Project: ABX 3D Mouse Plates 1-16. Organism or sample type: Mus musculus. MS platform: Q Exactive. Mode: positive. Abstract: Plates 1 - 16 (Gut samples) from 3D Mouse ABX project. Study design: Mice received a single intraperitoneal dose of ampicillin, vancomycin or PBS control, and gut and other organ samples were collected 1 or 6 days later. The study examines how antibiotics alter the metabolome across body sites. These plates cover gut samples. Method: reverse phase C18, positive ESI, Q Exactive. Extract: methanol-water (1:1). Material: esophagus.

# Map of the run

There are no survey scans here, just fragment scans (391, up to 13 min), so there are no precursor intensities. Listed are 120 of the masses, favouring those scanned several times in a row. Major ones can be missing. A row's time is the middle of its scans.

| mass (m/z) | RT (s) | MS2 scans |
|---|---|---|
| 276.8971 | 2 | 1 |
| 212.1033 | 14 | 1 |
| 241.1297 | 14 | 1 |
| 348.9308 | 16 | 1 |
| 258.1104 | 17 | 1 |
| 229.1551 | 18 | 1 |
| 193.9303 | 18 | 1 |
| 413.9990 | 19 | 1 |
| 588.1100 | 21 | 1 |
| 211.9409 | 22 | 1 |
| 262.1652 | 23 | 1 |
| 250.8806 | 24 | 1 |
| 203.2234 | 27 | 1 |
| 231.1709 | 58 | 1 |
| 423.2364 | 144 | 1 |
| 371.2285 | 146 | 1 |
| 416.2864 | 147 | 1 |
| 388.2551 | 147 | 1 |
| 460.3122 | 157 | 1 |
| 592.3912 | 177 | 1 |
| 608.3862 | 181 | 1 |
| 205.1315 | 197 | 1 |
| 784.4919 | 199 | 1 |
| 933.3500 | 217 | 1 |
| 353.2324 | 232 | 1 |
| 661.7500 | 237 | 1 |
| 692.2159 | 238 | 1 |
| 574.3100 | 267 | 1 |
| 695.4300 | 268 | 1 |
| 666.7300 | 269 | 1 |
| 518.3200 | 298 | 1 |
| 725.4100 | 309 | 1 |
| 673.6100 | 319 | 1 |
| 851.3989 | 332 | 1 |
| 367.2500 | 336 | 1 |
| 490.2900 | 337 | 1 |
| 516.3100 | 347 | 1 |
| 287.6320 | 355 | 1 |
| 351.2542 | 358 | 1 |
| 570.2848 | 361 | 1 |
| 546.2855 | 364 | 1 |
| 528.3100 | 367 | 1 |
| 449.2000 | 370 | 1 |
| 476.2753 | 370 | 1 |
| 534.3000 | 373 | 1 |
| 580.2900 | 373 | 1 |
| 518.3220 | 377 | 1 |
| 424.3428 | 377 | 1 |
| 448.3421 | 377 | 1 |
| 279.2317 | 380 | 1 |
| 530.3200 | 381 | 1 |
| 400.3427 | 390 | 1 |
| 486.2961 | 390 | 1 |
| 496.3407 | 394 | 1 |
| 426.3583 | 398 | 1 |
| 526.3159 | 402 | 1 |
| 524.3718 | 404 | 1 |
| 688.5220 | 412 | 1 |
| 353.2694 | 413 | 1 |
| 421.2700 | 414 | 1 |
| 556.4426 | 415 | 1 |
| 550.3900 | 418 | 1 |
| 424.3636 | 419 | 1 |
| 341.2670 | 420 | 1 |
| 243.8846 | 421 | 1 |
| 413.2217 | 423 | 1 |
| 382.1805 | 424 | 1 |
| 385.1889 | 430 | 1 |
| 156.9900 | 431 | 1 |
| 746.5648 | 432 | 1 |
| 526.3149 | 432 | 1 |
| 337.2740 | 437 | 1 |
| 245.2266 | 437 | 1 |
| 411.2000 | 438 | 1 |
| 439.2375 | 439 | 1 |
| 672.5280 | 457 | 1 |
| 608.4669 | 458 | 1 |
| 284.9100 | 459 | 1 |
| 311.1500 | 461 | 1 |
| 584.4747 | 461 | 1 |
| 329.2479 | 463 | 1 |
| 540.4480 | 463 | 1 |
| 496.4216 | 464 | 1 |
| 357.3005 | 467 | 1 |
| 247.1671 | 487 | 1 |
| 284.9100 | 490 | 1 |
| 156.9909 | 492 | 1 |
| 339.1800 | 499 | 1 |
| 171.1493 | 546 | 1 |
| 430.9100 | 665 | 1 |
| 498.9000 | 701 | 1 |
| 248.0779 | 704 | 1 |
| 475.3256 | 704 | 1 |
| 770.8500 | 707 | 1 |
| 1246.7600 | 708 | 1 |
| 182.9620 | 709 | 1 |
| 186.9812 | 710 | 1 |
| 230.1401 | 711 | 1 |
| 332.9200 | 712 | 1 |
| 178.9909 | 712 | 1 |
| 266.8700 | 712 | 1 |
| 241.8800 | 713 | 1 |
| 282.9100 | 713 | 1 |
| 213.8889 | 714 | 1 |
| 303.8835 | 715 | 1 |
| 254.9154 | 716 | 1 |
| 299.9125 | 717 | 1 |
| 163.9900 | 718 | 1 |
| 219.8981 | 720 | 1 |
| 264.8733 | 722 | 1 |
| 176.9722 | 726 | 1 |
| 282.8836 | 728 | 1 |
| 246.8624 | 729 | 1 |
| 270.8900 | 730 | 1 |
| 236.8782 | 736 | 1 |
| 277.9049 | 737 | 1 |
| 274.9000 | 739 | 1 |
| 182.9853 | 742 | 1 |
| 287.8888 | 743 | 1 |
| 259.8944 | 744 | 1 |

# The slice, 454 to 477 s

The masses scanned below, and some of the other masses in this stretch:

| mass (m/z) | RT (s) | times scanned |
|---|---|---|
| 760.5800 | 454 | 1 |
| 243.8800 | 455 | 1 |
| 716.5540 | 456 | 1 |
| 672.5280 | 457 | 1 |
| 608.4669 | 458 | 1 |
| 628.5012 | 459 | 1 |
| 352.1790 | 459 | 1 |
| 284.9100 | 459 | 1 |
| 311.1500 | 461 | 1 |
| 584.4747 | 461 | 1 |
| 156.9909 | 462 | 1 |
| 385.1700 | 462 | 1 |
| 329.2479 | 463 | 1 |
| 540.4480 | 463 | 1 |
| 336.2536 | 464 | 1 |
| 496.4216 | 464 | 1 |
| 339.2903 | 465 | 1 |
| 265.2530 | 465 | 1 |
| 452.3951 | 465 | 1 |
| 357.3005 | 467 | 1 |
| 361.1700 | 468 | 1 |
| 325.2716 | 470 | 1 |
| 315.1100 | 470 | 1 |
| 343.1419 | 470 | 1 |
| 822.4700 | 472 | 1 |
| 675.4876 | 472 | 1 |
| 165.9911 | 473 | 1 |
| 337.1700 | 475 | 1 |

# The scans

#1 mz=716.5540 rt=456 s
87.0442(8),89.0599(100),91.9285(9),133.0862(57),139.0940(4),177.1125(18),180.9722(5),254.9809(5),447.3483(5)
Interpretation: C36H78NO12+; most likely C36H74O12 as [M+NH4]+. No structure assigned. Class: Organooxygen compounds.
Peak formulas, by exact mass: 87.0442 C4H7O2+ | 89.0599 C4H9O2+ | 133.0862 C6H13O3+ | 177.1125 C8H17O4+
Structure candidates for C36H74O12 [M+NH4]+, most likely first: CCCCCCCCCCCCCCOCCOCCOCCOCCOCCOCCOCCOCCOCCOCCOCCO (0.46) | other (0.54)

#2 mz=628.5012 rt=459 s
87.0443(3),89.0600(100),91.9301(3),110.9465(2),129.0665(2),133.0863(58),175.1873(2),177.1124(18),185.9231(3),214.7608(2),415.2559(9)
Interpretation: Tentatively CCCCCCCCCCCCCCOCCOCCOCCOCCOCCOCCOCCOCCOCCO or a related isomer (C32H66O10, [M+NH4]+). Class: Organooxygen compounds.
Peak formulas, by exact mass: 89.0600 C4H9O2+ | 133.0863 C6H13O3+ | 177.1124 C8H17O4+ | 415.2559 C18H39O10+

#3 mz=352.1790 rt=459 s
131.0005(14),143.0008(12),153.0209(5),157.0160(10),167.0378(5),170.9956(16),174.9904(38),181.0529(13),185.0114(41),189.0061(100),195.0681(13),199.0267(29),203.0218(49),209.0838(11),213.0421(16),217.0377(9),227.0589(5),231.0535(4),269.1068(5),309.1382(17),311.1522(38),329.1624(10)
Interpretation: Likely metal adduct ion.

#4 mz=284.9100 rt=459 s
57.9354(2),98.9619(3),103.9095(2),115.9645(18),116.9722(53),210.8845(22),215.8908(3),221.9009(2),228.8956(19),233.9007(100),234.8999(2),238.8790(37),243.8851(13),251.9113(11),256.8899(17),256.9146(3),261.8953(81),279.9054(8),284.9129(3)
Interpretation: Likely inorganic or metal-containing ion.

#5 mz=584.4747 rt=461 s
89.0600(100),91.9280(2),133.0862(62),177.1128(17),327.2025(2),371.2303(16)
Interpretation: Tentatively CCCCCCCCCCCCCCOCCOCCOCCOCCOCCOCCOCCOCCO or a related isomer (C30H62O9, [M+NH4]+). Class: Organooxygen compounds.
Peak formulas, by exact mass: 89.0600 C4H9O2+ | 133.0862 C6H13O3+ | 177.1128 C8H17O4+

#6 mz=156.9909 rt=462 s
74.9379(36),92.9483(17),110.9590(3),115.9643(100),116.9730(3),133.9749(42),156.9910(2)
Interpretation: Likely inorganic or metal-containing ion.

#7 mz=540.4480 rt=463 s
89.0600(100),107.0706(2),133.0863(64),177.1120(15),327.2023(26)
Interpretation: Tentatively CCCCCCCCCCCCCCOCCOCCOCCOCCOCCOCCOCCO or a related isomer (C28H58O8, [M+NH4]+). Class: Organooxygen compounds.
Peak formulas, by exact mass: 327.2023 C14H31O8+

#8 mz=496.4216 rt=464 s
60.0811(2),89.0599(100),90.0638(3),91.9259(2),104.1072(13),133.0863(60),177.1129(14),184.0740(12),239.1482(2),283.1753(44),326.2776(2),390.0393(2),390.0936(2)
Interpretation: C26H58NO7+; most likely C26H54O7 as [M+NH4]+. No structure assigned. Class: Organooxygen compounds.
Peak formulas, by exact mass: 283.1753 C12H27O7+

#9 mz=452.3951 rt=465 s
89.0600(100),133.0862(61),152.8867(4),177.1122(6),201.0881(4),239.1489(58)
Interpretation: Likely CCCCCCCCCCCCCCOCCOCCOCCOCCOCCO or a close isomer (C24H50O6, [M+NH4]+). Class: Organooxygen compounds.
Peak formulas, by exact mass: 239.1489 C10H23O6+

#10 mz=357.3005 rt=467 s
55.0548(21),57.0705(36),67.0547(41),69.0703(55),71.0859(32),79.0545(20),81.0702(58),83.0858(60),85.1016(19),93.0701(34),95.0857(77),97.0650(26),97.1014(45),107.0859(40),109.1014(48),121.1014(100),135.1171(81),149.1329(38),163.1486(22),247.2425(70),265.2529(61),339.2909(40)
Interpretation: A weak lead: MG 18:1, C21H40O4, [M+H]+.
Peak formulas, by exact mass: 55.0548 C4H7+ | 57.0705 C4H9+ | 67.0547 C5H7+ | 69.0703 C5H9+ | 71.0859 C5H11+ | 79.0545 C6H7+ | 81.0702 C6H9+ | 83.0858 C6H11+ | 85.1016 C6H13+ | 93.0701 C7H9+ | 95.0857 C7H11+ | 97.0650 C6H9O+ | 97.1014 C7H13+ | 107.0859 C8H11+ | 109.1014 C8H13+ | 121.1014 C9H13+ | 135.1171 C10H15+ | 149.1329 C11H17+ | 163.1486 C12H19+ | 247.2425 C18H31+ | 265.2529 C18H33O+ (C3H8O3 lost) | 339.2909 C21H39O3+ (H2O lost)

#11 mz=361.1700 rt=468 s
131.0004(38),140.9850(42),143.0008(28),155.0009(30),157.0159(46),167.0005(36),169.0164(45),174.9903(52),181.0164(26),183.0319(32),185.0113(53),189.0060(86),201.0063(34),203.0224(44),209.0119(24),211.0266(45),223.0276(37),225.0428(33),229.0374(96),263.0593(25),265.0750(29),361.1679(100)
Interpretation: Reads as nickel adduct ion (NiC17H35O2S+).

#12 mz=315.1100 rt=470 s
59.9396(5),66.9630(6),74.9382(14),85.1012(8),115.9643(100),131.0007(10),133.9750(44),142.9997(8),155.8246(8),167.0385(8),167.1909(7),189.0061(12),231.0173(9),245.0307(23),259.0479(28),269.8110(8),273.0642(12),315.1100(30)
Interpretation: Precursor loses C3H6 to 273.0642, C4H8 to 259.0479. Low-mass fragments fit 85.1012 C6H13+.

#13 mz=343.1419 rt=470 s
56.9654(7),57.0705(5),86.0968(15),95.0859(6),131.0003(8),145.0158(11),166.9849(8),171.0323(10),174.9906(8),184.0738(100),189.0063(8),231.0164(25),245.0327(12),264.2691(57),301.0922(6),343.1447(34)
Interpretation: Low-mass fragments fit 95.0859 C7H11+, 86.0968 C5H12N+.

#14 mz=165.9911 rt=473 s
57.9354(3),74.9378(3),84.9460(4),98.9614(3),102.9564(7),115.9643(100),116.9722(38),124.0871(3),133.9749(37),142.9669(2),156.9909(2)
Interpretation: Likely inorganic or metal-containing ion.

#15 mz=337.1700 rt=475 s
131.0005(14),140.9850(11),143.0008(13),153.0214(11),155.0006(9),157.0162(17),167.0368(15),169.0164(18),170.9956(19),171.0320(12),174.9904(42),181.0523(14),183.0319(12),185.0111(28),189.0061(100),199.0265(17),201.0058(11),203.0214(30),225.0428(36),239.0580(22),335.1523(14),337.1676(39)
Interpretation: Reads as nickel adduct ion (NiC15H35O2S+).

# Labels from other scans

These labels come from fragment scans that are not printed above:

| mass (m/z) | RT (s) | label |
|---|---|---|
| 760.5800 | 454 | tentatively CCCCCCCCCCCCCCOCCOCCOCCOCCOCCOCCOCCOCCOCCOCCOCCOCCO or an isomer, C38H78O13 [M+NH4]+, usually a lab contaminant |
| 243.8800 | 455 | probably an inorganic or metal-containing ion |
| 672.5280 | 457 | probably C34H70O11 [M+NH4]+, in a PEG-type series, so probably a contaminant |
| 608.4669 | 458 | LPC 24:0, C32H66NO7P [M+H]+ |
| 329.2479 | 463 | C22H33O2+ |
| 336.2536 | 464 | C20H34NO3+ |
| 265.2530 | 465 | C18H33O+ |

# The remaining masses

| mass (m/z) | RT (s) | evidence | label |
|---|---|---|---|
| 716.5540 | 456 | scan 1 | probably C36H74O12 [M+NH4]+, in a PEG-type series, so probably a contaminant |
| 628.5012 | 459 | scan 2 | tentatively CCCCCCCCCCCCCCOCCOCCOCCOCCOCCOCCOCCOCCOCCO or an isomer, C32H66O10 [M+NH4]+, usually a lab contaminant |
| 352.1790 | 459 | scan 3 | probably a metal adduct ion |
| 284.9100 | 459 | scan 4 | probably an inorganic or metal-containing ion |
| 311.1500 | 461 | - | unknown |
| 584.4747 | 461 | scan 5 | tentatively CCCCCCCCCCCCCCOCCOCCOCCOCCOCCOCCOCCOCCO or an isomer, C30H62O9 [M+NH4]+, usually a lab contaminant |
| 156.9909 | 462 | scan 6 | probably an inorganic or metal-containing ion |
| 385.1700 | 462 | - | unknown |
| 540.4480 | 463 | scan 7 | tentatively CCCCCCCCCCCCCCOCCOCCOCCOCCOCCOCCOCCO or an isomer, C28H58O8 [M+NH4]+, usually a lab contaminant |
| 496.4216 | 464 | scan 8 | probably C26H54O7 [M+NH4]+, in a PEG-type series, so probably a contaminant |
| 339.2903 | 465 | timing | probably [M+H-H2O]+ of the molecule that gives 357.3005 (tentatively MG 18:1) |
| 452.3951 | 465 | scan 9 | likely CCCCCCCCCCCCCCOCCOCCOCCOCCOCCO or an isomer, C24H50O6 [M+NH4]+, usually a lab contaminant |
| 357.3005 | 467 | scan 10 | tentatively MG 18:1, C21H40O4 [M+H]+ |
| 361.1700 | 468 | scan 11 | probably a nickel adduct ion |
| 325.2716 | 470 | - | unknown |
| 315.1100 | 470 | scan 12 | unknown |
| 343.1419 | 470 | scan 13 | unknown |
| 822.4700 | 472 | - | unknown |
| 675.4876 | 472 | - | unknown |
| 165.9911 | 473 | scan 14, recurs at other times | probably an inorganic or metal-containing ion (perhaps background, or a peak's tail) |
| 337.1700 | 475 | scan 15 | probably a nickel adduct ion |

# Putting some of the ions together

- At 467 s, 2 masses probably come from one molecule, tentatively MG 18:1 (C21H40O4): 357.3005 [M+H]+ and 339.2903 [M+H-H2O]+.